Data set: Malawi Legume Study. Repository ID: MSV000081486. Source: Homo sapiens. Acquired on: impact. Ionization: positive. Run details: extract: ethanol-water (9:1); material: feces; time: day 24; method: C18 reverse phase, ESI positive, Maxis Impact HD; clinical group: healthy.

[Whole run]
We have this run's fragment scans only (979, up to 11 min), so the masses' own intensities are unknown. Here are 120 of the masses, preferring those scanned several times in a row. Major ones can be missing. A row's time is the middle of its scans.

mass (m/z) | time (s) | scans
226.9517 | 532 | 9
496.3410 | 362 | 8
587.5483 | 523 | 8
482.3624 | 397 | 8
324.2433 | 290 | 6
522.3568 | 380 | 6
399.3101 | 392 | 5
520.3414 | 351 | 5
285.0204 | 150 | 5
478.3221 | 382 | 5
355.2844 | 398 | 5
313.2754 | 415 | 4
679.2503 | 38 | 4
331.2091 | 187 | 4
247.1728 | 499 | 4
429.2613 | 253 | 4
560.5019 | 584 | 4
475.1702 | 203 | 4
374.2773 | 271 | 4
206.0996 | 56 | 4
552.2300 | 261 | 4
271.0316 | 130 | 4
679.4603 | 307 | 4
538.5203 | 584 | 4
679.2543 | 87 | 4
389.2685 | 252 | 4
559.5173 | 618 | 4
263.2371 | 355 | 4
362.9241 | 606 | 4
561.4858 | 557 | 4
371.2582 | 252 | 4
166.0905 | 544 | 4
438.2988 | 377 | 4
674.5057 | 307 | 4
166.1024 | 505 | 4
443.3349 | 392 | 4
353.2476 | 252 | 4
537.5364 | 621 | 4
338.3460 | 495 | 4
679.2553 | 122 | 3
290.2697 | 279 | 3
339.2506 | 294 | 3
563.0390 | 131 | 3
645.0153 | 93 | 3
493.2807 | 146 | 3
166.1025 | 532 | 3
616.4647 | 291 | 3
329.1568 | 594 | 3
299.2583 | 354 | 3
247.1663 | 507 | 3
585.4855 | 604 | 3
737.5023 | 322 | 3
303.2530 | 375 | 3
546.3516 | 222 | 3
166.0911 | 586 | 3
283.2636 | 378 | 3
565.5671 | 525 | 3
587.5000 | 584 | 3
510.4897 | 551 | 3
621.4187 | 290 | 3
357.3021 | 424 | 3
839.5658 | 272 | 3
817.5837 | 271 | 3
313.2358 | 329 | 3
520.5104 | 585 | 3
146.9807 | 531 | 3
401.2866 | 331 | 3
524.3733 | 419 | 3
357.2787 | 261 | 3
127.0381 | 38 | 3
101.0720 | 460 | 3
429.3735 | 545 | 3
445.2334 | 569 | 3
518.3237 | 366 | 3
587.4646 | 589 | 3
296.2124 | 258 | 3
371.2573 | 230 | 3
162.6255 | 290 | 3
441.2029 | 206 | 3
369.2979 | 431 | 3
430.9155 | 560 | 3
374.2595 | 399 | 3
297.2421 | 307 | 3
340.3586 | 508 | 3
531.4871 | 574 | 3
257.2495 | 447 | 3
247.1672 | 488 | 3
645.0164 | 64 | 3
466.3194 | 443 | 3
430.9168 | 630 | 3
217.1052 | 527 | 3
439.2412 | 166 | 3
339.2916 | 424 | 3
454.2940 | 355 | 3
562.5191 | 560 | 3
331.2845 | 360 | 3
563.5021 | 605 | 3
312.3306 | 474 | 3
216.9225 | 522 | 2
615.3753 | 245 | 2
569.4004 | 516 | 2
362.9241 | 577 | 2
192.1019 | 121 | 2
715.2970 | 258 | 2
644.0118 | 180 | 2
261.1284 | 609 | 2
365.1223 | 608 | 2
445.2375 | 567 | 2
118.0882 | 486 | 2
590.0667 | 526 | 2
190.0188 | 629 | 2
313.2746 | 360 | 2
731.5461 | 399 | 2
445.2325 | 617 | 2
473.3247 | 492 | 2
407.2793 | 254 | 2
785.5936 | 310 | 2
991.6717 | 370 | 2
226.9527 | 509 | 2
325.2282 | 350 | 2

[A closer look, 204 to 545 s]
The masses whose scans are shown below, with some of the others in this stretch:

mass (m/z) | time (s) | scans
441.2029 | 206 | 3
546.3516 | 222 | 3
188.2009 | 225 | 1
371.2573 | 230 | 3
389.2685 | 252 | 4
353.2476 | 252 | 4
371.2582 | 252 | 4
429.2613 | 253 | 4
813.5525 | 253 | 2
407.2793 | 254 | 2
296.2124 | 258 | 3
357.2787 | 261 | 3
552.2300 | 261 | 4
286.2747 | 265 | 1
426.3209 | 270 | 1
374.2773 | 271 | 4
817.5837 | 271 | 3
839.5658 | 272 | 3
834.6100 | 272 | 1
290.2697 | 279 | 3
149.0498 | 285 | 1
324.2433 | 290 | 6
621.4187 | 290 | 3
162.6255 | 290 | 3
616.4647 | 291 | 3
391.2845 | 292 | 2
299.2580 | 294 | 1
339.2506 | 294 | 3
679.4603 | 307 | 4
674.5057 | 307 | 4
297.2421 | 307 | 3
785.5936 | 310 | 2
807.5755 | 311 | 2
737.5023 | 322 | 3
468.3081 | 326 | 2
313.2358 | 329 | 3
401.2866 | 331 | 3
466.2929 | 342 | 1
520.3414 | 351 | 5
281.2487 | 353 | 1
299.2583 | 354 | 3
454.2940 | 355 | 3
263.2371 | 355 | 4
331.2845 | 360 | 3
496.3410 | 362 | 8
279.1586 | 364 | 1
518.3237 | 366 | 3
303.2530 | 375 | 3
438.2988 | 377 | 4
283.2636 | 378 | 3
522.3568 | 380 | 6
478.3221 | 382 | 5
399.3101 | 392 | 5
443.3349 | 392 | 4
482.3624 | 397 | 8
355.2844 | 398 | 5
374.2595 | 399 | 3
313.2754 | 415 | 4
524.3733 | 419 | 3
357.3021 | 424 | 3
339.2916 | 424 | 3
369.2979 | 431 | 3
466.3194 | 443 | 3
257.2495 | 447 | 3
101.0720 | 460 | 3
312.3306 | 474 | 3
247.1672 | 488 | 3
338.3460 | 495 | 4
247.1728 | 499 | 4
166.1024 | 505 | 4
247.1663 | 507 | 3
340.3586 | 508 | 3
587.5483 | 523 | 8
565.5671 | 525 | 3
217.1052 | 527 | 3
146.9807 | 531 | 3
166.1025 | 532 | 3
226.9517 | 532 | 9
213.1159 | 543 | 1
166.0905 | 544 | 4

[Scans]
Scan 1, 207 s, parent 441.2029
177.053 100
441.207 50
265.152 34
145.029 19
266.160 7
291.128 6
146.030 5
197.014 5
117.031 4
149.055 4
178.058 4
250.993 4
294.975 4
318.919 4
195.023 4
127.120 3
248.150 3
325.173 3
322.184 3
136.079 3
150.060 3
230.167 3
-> [M+H]+ of C24H28N2O6. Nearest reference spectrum Diferuloyl putrescine, C(CCNC(=O)C=Cc1ccc(O)c(OC)c1)CNC(=O)C=Cc1ccc(O)c(OC)c1; the fit is partial, so an isomer is as likely. (Phenols).
Peaks:
- 117.031: C3H5N2O3+
- 145.029: C9H5O2+
- 177.053: C10H9O3+
- 441.207: C24H29N2O6+ (precursor)

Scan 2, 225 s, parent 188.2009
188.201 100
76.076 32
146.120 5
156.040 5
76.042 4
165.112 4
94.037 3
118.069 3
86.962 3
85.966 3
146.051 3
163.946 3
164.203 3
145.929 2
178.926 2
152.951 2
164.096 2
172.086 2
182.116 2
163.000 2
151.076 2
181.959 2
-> Likely formula C11H25NO ([M+H]+, ion C11H26NO+). Estimated probability 0.90. Likely class: Organonitrogen compounds.
Peaks:
- 76.076: C3H10NO+
- 188.201: C11H26NO+ (precursor)
Ranked candidates for C11H25NO [M+H]+:
- CCCCC(CC)COCCCN, p=0.32
- other, p=0.68

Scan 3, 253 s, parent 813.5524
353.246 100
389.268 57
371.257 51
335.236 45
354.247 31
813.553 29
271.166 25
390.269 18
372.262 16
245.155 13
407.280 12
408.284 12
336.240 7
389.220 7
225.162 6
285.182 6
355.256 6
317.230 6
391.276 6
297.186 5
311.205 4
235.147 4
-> Ion formula C48H77O10+; adduct and structure open. Estimated probability 1.00. Likely class: Steroids and steroid derivatives.
Peaks:
- 235.147: C18H19+
- 245.155: C16H21O2+
- 297.186: C20H25O2+
- 311.205: C14H31O7+
- 335.236: C24H31O+
- 353.246: C24H33O2+
- 371.257: C24H35O3+
- 389.220: C19H33O8+
- 389.268: C24H37O4+
- 407.280: C24H39O5+
- 813.553: C48H77O10+ (precursor)

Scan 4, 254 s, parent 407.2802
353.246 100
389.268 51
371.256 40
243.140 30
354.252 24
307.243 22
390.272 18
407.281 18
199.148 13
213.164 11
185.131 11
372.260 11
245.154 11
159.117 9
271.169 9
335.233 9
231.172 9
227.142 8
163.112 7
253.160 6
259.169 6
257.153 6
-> [M+H]+ of C24H38O5. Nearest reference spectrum 3-alpha-7-beta-12-keto, CC(CCC(=O)O)C1CCC2C3C(O)CC4CC(O)CCC4(C)C3CC(=O)C12C; the fit is partial, so an isomer is as likely. Class: Lipids and lipid-like molecules > Steroids and steroid derivatives.
Peaks:
- 159.117: C12H15+
- 163.112: C11H15O+
- 199.148: C15H19+
- 213.164: C16H21+
- 245.154: C16H21O2+
- 307.243: C23H31+
- 353.246: C24H33O2+ loss of 3 H2O
- 371.256: C24H35O3+ loss of 2 H2O
- 389.268: C24H37O4+ loss of H2O
- 407.281: C24H39O5+ (precursor)

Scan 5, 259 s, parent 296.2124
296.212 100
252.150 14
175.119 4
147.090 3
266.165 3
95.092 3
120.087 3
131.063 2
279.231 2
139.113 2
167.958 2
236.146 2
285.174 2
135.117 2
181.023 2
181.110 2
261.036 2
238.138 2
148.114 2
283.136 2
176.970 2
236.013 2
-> Best ion formula, uncertain: C19H26N3+.

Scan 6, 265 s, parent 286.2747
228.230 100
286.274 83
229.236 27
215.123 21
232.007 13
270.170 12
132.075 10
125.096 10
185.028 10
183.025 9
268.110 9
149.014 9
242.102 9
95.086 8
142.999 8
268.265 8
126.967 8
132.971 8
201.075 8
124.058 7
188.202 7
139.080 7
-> Ion formula C17H36NO2+; adduct and structure open.

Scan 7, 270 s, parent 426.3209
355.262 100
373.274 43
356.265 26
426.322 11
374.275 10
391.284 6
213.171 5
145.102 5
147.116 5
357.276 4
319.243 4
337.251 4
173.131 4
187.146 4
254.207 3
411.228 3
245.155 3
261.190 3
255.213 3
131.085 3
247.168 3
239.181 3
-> [M+NH4]+ of C24H40O5: cholic acid, CC(CCC(=O)O)C1CCC2C3C(O)CC4CC(O)CCC4(C)C3CC(O)C12C, or an isomer much like it. Estimated probability 0.95. Likely class: Steroids and steroid derivatives.
Peaks:
- 145.102: C11H13+
- 147.116: C11H15+
- 355.262: C24H35O2+
- 373.274: C24H37O3+ loss of 2 H2O + NH3
- 391.284: C24H39O4+ loss of H2O + NH3
- 426.322: C24H44NO5+ (precursor)
Ranked candidates for C24H40O5 [M+NH4]+:
- cholic acid, CC(CCC(=O)O)C1CCC2C3C(O)CC4CC(O)CCC4(C)C3CC(O)C12C, p=0.43
- Muricholic acid, CC(CCC(=O)O)C1CCC2C3C(O)C(O)C4CC(O)CCC4(C)C3CCC12C, p=0.10
- CC(CCC(=O)O)C1C(O)CC2C3C(O)CC4CCCCC4(C)C3CC(O)C21C, p=0.07
- CC(CCC(=O)O)C1CC(O)C2C3CCC4CC(O)CCC4(C)C3C(O)CC12C, p=0.05
- 1,3,12-Trihydroxycholan-24-oic acid, CC(CCC(=O)O)C1CCC2C3CCC4CC(O)CC(O)C4(C)C3CC(O)C12C, p=0.04
- other, p=0.31

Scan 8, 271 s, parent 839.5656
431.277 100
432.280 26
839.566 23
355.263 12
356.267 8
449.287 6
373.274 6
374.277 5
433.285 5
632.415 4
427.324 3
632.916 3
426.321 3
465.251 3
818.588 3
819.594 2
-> Elutes with scan 7, and the two masses fit one molecule, C24H40O5, as [M+NH4]+ there and [2M+Na]+ here. That would make the ion C48H80NaO10+.

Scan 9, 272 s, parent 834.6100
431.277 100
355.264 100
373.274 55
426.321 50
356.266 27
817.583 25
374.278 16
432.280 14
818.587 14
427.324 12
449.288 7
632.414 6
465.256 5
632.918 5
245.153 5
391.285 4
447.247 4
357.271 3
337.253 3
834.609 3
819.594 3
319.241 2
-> Elutes with scan 7, and the two masses fit one molecule, C24H40O5, as [M+NH4]+ there and [2M+NH4]+ here. That would make the ion C48H84NO10+.
Peaks:
- 245.153: C16H21O2+
- 355.264: C24H35O2+
- 373.274: C24H37O3+
- 391.285: C24H39O4+
- 426.321: C24H44NO5+
- 431.277: C26H39O5+
- 632.414: C36H58NO8+
- 817.583: C48H81O10+ loss of NH3
- 834.609: C48H84NO10+ (precursor)

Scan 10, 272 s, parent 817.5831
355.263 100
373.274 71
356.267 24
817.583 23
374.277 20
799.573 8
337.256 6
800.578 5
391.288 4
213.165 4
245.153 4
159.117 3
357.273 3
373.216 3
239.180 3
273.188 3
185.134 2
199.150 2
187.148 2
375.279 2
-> Appears at about the same time as scan 7, and together they fit one molecule, C24H40O5, as [M+NH4]+ there and [2M+H]+ here. So this ion is probably C48H81O10+.
Peaks:
- 213.165: C16H21+
- 337.256: C17H37O6+
- 355.263: C24H35O2+
- 373.274: C24H37O3+
- 799.573: C48H79O9+ loss of H2O
- 817.583: C48H81O10+ (precursor)

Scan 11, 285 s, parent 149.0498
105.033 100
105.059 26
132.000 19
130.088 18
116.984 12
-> Neutral losses: CO2 to 105.059.

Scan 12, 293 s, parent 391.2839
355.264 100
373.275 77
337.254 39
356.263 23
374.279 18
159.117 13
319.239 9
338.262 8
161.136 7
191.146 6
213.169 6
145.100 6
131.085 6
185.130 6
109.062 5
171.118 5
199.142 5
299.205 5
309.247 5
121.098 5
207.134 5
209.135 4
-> [M+H]+ of C24H38O4. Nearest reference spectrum 3a,7k-chenodeoxy-cholic-acid, CC(CCC(=O)O)C1CCC2C3C(=O)CC4CC(O)CCC4(C)C3CCC12C; the fit is partial, so an isomer is as likely. Compound class: Steroids and steroid derivatives.
Peaks:
- 159.117: C12H15+
- 337.254: C24H33O+ loss of 3 H2O
- 355.264: C24H35O2+ loss of 2 H2O
- 373.275: C24H37O3+ loss of H2O

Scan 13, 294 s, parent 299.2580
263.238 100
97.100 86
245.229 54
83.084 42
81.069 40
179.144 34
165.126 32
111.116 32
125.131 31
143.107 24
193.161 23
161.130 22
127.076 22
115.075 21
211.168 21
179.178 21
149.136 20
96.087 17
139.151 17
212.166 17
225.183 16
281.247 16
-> Ion formula C18H35O3+; adduct and structure open. Estimated probability 1.00.
Peaks:
- 81.069: C6H9+
- 83.084: C6H11+
- 97.100: C7H13+
- 111.116: C8H15+
- 115.075: C6H11O2+
- 127.076: C7H11O2+
- 143.107: C8H15O2+
- 179.178: C13H23+
- 263.238: C18H31O+ loss of 2 H2O
- 281.247: C18H33O2+ loss of H2O

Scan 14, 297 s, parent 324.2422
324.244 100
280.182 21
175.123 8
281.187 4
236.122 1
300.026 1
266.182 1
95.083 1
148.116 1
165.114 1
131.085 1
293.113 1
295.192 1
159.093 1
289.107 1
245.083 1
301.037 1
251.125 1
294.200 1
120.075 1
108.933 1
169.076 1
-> Likely 4-[4-(diethylamino)benzenecarboximidoyl]-N,N-diethylaniline, CCN(CC)c1ccc(C(=N)c2ccc(N(CC)CC)cc2)cc1 (C21H29N3, [M+H]+). Estimated probability 0.73.
Peaks:
- 131.085: C10H11+
- 175.123: C11H15N2+ from *C(=N)c1ccc(N(CC)CC)cc1
- 280.182: C18H22N3+ loss of C3H8
- 324.244: C21H30N3+ (precursor)
Ranked candidates for C21H29N3 [M+H]+:
- 4-[4-(diethylamino)benzenecarboximidoyl]-N,N-diethylaniline, CCN(CC)c1ccc(C(=N)c2ccc(N(CC)CC)cc2)cc1, p=0.73
- other, p=0.27

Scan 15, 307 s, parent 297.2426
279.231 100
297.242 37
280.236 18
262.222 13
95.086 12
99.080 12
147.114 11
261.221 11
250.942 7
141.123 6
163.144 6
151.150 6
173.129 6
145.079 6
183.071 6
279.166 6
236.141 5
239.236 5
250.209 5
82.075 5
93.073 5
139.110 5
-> Ion formula C18H33O3+; adduct and structure open. Estimated probability 1.00.
Peaks:
- 95.086: C7H11+
- 99.080: C6H11O+
- 239.236: C16H31O+ loss of C2H2O2
- 261.221: C18H29O+ loss of 2 H2O
- 279.231: C18H31O2+ loss of H2O
- 297.242: C18H33O3+ (precursor)

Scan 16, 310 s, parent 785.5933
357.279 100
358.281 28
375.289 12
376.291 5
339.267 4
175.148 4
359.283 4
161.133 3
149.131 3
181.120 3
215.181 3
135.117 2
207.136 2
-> Ion formula C48H81O8+; adduct and structure open. Estimated probability 1.00. Likely class: Steroids and steroid derivatives.
Peaks:
- 339.267: C24H35O+
- 357.279: C24H37O2+
- 375.289: C24H39O3+

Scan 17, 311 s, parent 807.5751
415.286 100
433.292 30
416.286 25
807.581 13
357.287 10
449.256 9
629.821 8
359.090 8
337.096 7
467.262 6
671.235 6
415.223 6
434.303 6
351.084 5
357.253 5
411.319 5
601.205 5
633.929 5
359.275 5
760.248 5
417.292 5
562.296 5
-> Ion formula C48H80NaO8+; adduct and structure open. Estimated probability 1.00.
Peaks:
- 359.275: C27H35+
- 415.286: C26H39O4+
- 449.256: C25H37O7+
- 807.581: C48H80NaO8+ (precursor)

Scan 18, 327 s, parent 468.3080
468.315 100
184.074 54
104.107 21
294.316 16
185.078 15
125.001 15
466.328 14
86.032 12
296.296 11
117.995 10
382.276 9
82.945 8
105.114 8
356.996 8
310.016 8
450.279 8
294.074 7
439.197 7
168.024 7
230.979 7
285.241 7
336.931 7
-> LPC 14:0, C22H46NO7P, [M+H]+; lysophosphatidylcholine by its class-specific fragments. Branching and the place of the chain on the backbone are not determined.
Peaks:
- 104.107: C5H14NO+
- 184.074: C5H15NO4P+
- 285.241: C17H33O3+
- 294.316: C20H40N+
- 296.296: C19H38NO+

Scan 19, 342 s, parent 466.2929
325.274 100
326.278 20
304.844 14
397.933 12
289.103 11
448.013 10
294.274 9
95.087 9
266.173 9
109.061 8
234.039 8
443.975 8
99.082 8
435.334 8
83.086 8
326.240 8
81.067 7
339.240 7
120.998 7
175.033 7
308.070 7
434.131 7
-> LPE 17:1, C22H44NO7P, [M+H]+; lysophosphatidylethanolamine by its class-specific fragments.
Peaks:
- 83.086: C6H11+
- 95.087: C7H11+
- 99.082: C6H11O+
- 325.274: C20H37O3+

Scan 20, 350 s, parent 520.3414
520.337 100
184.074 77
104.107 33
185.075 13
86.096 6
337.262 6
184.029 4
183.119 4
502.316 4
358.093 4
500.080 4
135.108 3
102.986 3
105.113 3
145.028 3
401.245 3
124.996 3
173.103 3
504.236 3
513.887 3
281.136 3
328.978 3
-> Lipid: LPC 18:2 (C26H50NO7P, [M+H]+).
Peaks:
- 86.096: C5H12N+
- 104.107: C5H14NO+
- 145.028: C9H5O2+
- 401.245: C21H38O5P+
- 520.337: C26H51NO7P+ (precursor)

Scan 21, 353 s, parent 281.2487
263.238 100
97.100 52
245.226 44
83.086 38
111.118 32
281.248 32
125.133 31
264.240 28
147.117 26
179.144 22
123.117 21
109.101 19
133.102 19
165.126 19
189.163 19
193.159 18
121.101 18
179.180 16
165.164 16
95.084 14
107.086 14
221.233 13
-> Ion formula C18H33O2+; adduct and structure open. Estimated probability 1.00. Likely class: Fatty Acyls.
Peaks:
- 83.086: C6H11+
- 95.084: C7H11+
- 97.100: C7H13+
- 107.086: C8H11+
- 109.101: C8H13+
- 121.101: C9H13+
- 123.117: C9H15+
- 125.133: C9H17+
- 133.102: C10H13+
- 147.117: C11H15+
- 165.126: C11H17O+
- 165.164: C12H21+
- 179.144: C12H19O+
- 179.180: C13H23+
- 193.159: C13H21O+ loss of C5H12O
- 245.226: C18H29+ loss of 2 H2O
- 263.238: C18H31O+ loss of H2O
- 281.248: C18H33O2+ (precursor)

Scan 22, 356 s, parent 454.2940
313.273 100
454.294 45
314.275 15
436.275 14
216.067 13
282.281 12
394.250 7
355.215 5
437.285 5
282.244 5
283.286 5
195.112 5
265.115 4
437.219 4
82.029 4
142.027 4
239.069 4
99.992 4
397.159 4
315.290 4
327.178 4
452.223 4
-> Lipid: LPE 16:0 (C21H44NO7P, [M+H]+).
Peaks:
- 82.029: C4H4NO+
- 142.027: C2H9NO4P+
- 282.244: C17H32NO2+
- 282.281: C18H36NO+
- 313.273: C19H37O3+
- 454.294: C21H45NO7P+ (precursor)

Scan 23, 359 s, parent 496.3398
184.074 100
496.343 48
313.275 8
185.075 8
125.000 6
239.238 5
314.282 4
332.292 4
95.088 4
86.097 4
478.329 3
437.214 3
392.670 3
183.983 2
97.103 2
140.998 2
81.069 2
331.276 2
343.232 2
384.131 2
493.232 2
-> Ion formula C24H51NO7P+; adduct and structure open. Estimated probability 1.00. Likely class: Glycerophospholipids.
Peaks:
- 125.000: C2H6O4P+
- 239.238: C16H31O+
- 313.275: C19H37O3+
- 496.343: C24H51NO7P+ (precursor)

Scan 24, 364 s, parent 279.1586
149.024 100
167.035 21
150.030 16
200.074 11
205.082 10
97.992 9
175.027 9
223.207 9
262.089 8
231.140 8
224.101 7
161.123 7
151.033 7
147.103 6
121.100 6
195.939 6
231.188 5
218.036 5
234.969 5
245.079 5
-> Likely formula C16H22O4 ([M+H]+, ion C16H23O4+). Estimated probability 0.91. Likely class: Benzene and substituted derivatives.
Peaks:
- 121.100: C9H13+
- 147.103: C7H15O3+
- 149.024: C8H5O3+
- 167.035: C8H7O4+
- 231.140: C15H19O2+ loss of CH4O2
Ranked candidates for C16H22O4 [M+H]+:
- Dibutyl phthalate, CCCCOC(=O)c1ccccc1C(=O)OCCCC, p=0.09
- Diisobutyl phthalate, CC(C)COC(=O)c1ccccc1C(=O)OCC(C)C, p=0.04
- Octyl hydrogen phthalate, CCCCCCCCOC(=O)c1ccccc1C(=O)O, p=0.03
- other, p=0.84

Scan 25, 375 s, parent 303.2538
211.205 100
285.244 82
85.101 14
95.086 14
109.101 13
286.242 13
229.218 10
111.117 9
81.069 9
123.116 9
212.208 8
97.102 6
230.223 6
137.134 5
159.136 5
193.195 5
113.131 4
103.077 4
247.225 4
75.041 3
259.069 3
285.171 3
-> C17H34O4, seen as [M+H]+: MG 14:0. Compound class: monoacylglycerol.
Peaks:
- 81.069: C6H9+
- 85.101: C6H13+
- 95.086: C7H11+
- 97.102: C7H13+
- 109.101: C8H13+
- 111.117: C8H15+
- 123.116: C9H15+
- 193.195: C14H25+
- 211.205: C14H27O+ loss of C3H8O3
- 229.218: C14H29O2+ loss of C3H6O2
- 285.244: C17H33O3+ loss of H2O

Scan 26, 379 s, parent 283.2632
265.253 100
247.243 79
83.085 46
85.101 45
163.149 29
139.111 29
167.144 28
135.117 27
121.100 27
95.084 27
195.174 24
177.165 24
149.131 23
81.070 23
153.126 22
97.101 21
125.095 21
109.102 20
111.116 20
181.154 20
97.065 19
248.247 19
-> Ion formula C18H35O2+; adduct and structure open. Estimated probability 1.00.
Peaks:
- 81.070: C6H9+
- 83.085: C6H11+
- 85.101: C6H13+
- 97.065: C6H9O+
- 97.101: C7H13+
- 109.102: C8H13+
- 111.116: C8H15+
- 121.100: C9H13+
- 125.095: C8H13O+
- 135.117: C10H15+
- 139.111: C9H15O+
- 149.131: C11H17+
- 153.126: C10H17O+
- 167.144: C11H19O+
- 195.174: C13H23O+ loss of C5H12O
- 247.243: C18H31+ loss of 2 H2O
- 265.253: C18H33O+ loss of H2O

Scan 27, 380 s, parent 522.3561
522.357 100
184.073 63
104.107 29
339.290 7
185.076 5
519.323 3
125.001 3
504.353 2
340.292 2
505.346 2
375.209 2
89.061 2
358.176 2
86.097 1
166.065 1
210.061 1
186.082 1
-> [M+H]+ of LPC 18:1, C26H52NO7P (rule-based lipid annotation). Double-bond position and branching are not determined.
Peaks:
- 104.107: C5H14NO+
- 125.001: C2H6O4P+
- 184.073: C5H15NO4P+
- 339.290: C21H39O3+
- 522.357: C26H53NO7P+ (precursor)

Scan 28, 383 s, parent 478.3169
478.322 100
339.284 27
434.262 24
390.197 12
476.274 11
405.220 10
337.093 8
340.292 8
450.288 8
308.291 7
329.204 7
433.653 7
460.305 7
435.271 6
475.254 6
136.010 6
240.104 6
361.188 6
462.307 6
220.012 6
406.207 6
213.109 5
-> Neutral losses: H2O to 460.305, C2H4 to 450.288.

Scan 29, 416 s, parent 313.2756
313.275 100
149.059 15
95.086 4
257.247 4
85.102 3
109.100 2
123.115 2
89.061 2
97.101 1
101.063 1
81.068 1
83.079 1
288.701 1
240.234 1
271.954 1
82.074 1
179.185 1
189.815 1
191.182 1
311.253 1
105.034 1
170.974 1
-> Best ion formula, uncertain: C19H37O3+.

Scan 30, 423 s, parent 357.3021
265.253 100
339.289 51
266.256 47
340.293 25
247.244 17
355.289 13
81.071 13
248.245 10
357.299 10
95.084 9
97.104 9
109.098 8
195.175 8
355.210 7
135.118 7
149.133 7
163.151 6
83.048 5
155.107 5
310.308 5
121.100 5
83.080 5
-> Ion formula C21H41O4+; adduct and structure open. This scan alone may not settle the call. Estimated probability 0.97.
Peaks:
- 83.048: C5H7O+
- 95.084: C7H11+
- 121.100: C9H13+
- 135.118: C10H15+
- 149.133: C11H17+
- 155.107: C9H15O2+
- 195.175: C13H23O+
- 265.253: C18H33O+ loss of C3H8O3
- 339.289: C21H39O3+ loss of H2O
- 357.299: C21H41O4+ (precursor)

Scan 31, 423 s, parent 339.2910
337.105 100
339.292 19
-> Ion formula C21H39O3+; adduct and structure open. This scan alone may not settle the call. Much of the strong signal is not assigned to this ion.

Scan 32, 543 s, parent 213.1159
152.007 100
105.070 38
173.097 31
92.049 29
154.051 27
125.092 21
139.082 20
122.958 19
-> By mass alone: 105.070 C8H9+, 92.049 C6H6N+.

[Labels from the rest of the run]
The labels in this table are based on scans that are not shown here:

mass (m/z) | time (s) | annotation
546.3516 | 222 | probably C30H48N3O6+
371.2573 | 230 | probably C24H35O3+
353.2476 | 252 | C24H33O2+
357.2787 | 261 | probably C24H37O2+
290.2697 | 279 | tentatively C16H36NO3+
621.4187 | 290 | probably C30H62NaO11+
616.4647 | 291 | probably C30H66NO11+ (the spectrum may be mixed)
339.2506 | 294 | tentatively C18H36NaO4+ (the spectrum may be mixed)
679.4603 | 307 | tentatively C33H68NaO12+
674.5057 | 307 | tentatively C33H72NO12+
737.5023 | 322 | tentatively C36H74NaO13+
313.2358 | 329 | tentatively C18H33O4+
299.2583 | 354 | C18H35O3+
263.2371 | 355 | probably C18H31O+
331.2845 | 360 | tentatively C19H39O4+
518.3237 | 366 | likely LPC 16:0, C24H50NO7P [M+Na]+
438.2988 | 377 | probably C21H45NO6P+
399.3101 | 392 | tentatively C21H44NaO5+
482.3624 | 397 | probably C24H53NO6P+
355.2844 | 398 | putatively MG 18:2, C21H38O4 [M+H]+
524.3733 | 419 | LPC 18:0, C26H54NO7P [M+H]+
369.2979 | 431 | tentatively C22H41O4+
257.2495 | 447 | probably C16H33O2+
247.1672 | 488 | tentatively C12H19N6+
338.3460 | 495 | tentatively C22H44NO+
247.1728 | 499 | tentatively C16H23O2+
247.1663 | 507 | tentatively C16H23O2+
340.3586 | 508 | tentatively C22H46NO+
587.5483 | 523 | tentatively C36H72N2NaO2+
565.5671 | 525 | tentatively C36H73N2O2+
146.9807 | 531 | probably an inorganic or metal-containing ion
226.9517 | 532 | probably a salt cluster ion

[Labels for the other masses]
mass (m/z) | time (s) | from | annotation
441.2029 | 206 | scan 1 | tentatively Diferuloyl putrescine or an isomer, C24H28N2O6 [M+H]+
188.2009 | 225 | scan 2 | probably C11H25NO [M+H]+
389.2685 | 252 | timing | probably [M+H-H2O]+ of the molecule that gives 407.2793 (tentatively 3-alpha-7-beta-12-keto or an isomer)
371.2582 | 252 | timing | probably [M+H-2H2O]+ of the molecule that gives 407.2793 (tentatively 3-alpha-7-beta-12-keto or an isomer)
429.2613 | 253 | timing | probably [M+Na]+ of the molecule that gives 407.2793 (tentatively 3-alpha-7-beta-12-keto or an isomer)
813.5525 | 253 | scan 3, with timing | probably [2M+H]+ of the molecule that gives 407.2793 (tentatively 3-alpha-7-beta-12-keto or an isomer)
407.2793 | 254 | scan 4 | tentatively 3-alpha-7-beta-12-keto or an isomer, C24H38O5 [M+H]+
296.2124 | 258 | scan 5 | tentatively C19H26N3+
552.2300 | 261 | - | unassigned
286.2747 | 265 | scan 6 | probably C17H36NO2+
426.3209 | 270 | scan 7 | cholic acid or an isomer, C24H40O5 [M+NH4]+
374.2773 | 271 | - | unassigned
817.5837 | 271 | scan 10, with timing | probably [2M+H]+ of the molecule that gives 426.3209 (cholic acid or an isomer)
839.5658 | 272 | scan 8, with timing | probably [2M+Na]+ of the molecule that gives 426.3209 (cholic acid or an isomer)
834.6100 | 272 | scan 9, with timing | probably [2M+NH4]+ of the molecule that gives 426.3209 (cholic acid or an isomer)
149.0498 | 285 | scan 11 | unassigned
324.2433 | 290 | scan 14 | likely 4-[4-(diethylamino)benzenecarboximidoyl]-N,N-diethylaniline, C21H29N3 [M+H]+, usually a lab contaminant
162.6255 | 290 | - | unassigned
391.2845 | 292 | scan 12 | tentatively 3a,7k-chenodeoxy-cholic-acid or an isomer, C24H38O4 [M+H]+
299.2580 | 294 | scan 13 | C18H35O3+
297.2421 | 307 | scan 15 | C18H33O3+
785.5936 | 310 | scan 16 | C48H81O8+
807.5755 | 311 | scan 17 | C48H80NaO8+
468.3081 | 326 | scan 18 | LPC 14:0, C22H46NO7P [M+H]+
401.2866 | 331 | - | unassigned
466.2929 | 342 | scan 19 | LPE 17:1, C22H44NO7P [M+H]+
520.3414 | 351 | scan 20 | LPC 18:2, C26H50NO7P [M+H]+
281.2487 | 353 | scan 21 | C18H33O2+
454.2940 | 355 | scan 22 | LPE 16:0, C21H44NO7P [M+H]+
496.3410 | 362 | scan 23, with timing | probably [M+H]+ of the molecule that gives 518.3237 (likely LPC 16:0)
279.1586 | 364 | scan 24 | probably C16H22O4 [M+H]+
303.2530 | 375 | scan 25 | putatively MG 14:0, C17H34O4 [M+H]+
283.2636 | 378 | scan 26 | C18H35O2+
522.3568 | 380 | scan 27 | LPC 18:1, C26H52NO7P [M+H]+
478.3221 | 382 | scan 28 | unassigned
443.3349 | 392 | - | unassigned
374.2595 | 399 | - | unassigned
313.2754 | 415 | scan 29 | tentatively C19H37O3+
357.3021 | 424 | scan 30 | probably C21H41O4+
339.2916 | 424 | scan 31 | probably C21H39O3+ (the spectrum may be mixed)
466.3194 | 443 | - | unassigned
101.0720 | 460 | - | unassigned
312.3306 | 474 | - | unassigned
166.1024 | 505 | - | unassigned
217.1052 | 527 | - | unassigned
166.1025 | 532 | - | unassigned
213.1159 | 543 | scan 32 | unassigned
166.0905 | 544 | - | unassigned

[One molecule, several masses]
- At 254 s, 5 masses probably come from one molecule, tentatively 3-alpha-7-beta-12-keto or an isomer (C24H38O5): 407.2793 [M+H]+, 429.2613 [M+Na]+, 389.2685 [M+H-H2O]+, 371.2582 [M+H-2H2O]+ and 813.5525 [2M+H]+.
- At 270 s, 4 masses probably come from one molecule, cholic acid or an isomer (C24H40O5): 426.3209 [M+NH4]+, 817.5837 [2M+H]+, 839.5658 [2M+Na]+ and 834.6100 [2M+NH4]+.
- At 366 s, 2 masses probably come from one molecule, likely LPC 16:0 (C24H50NO7P): 518.3237 [M+Na]+ and 496.3410 [M+H]+.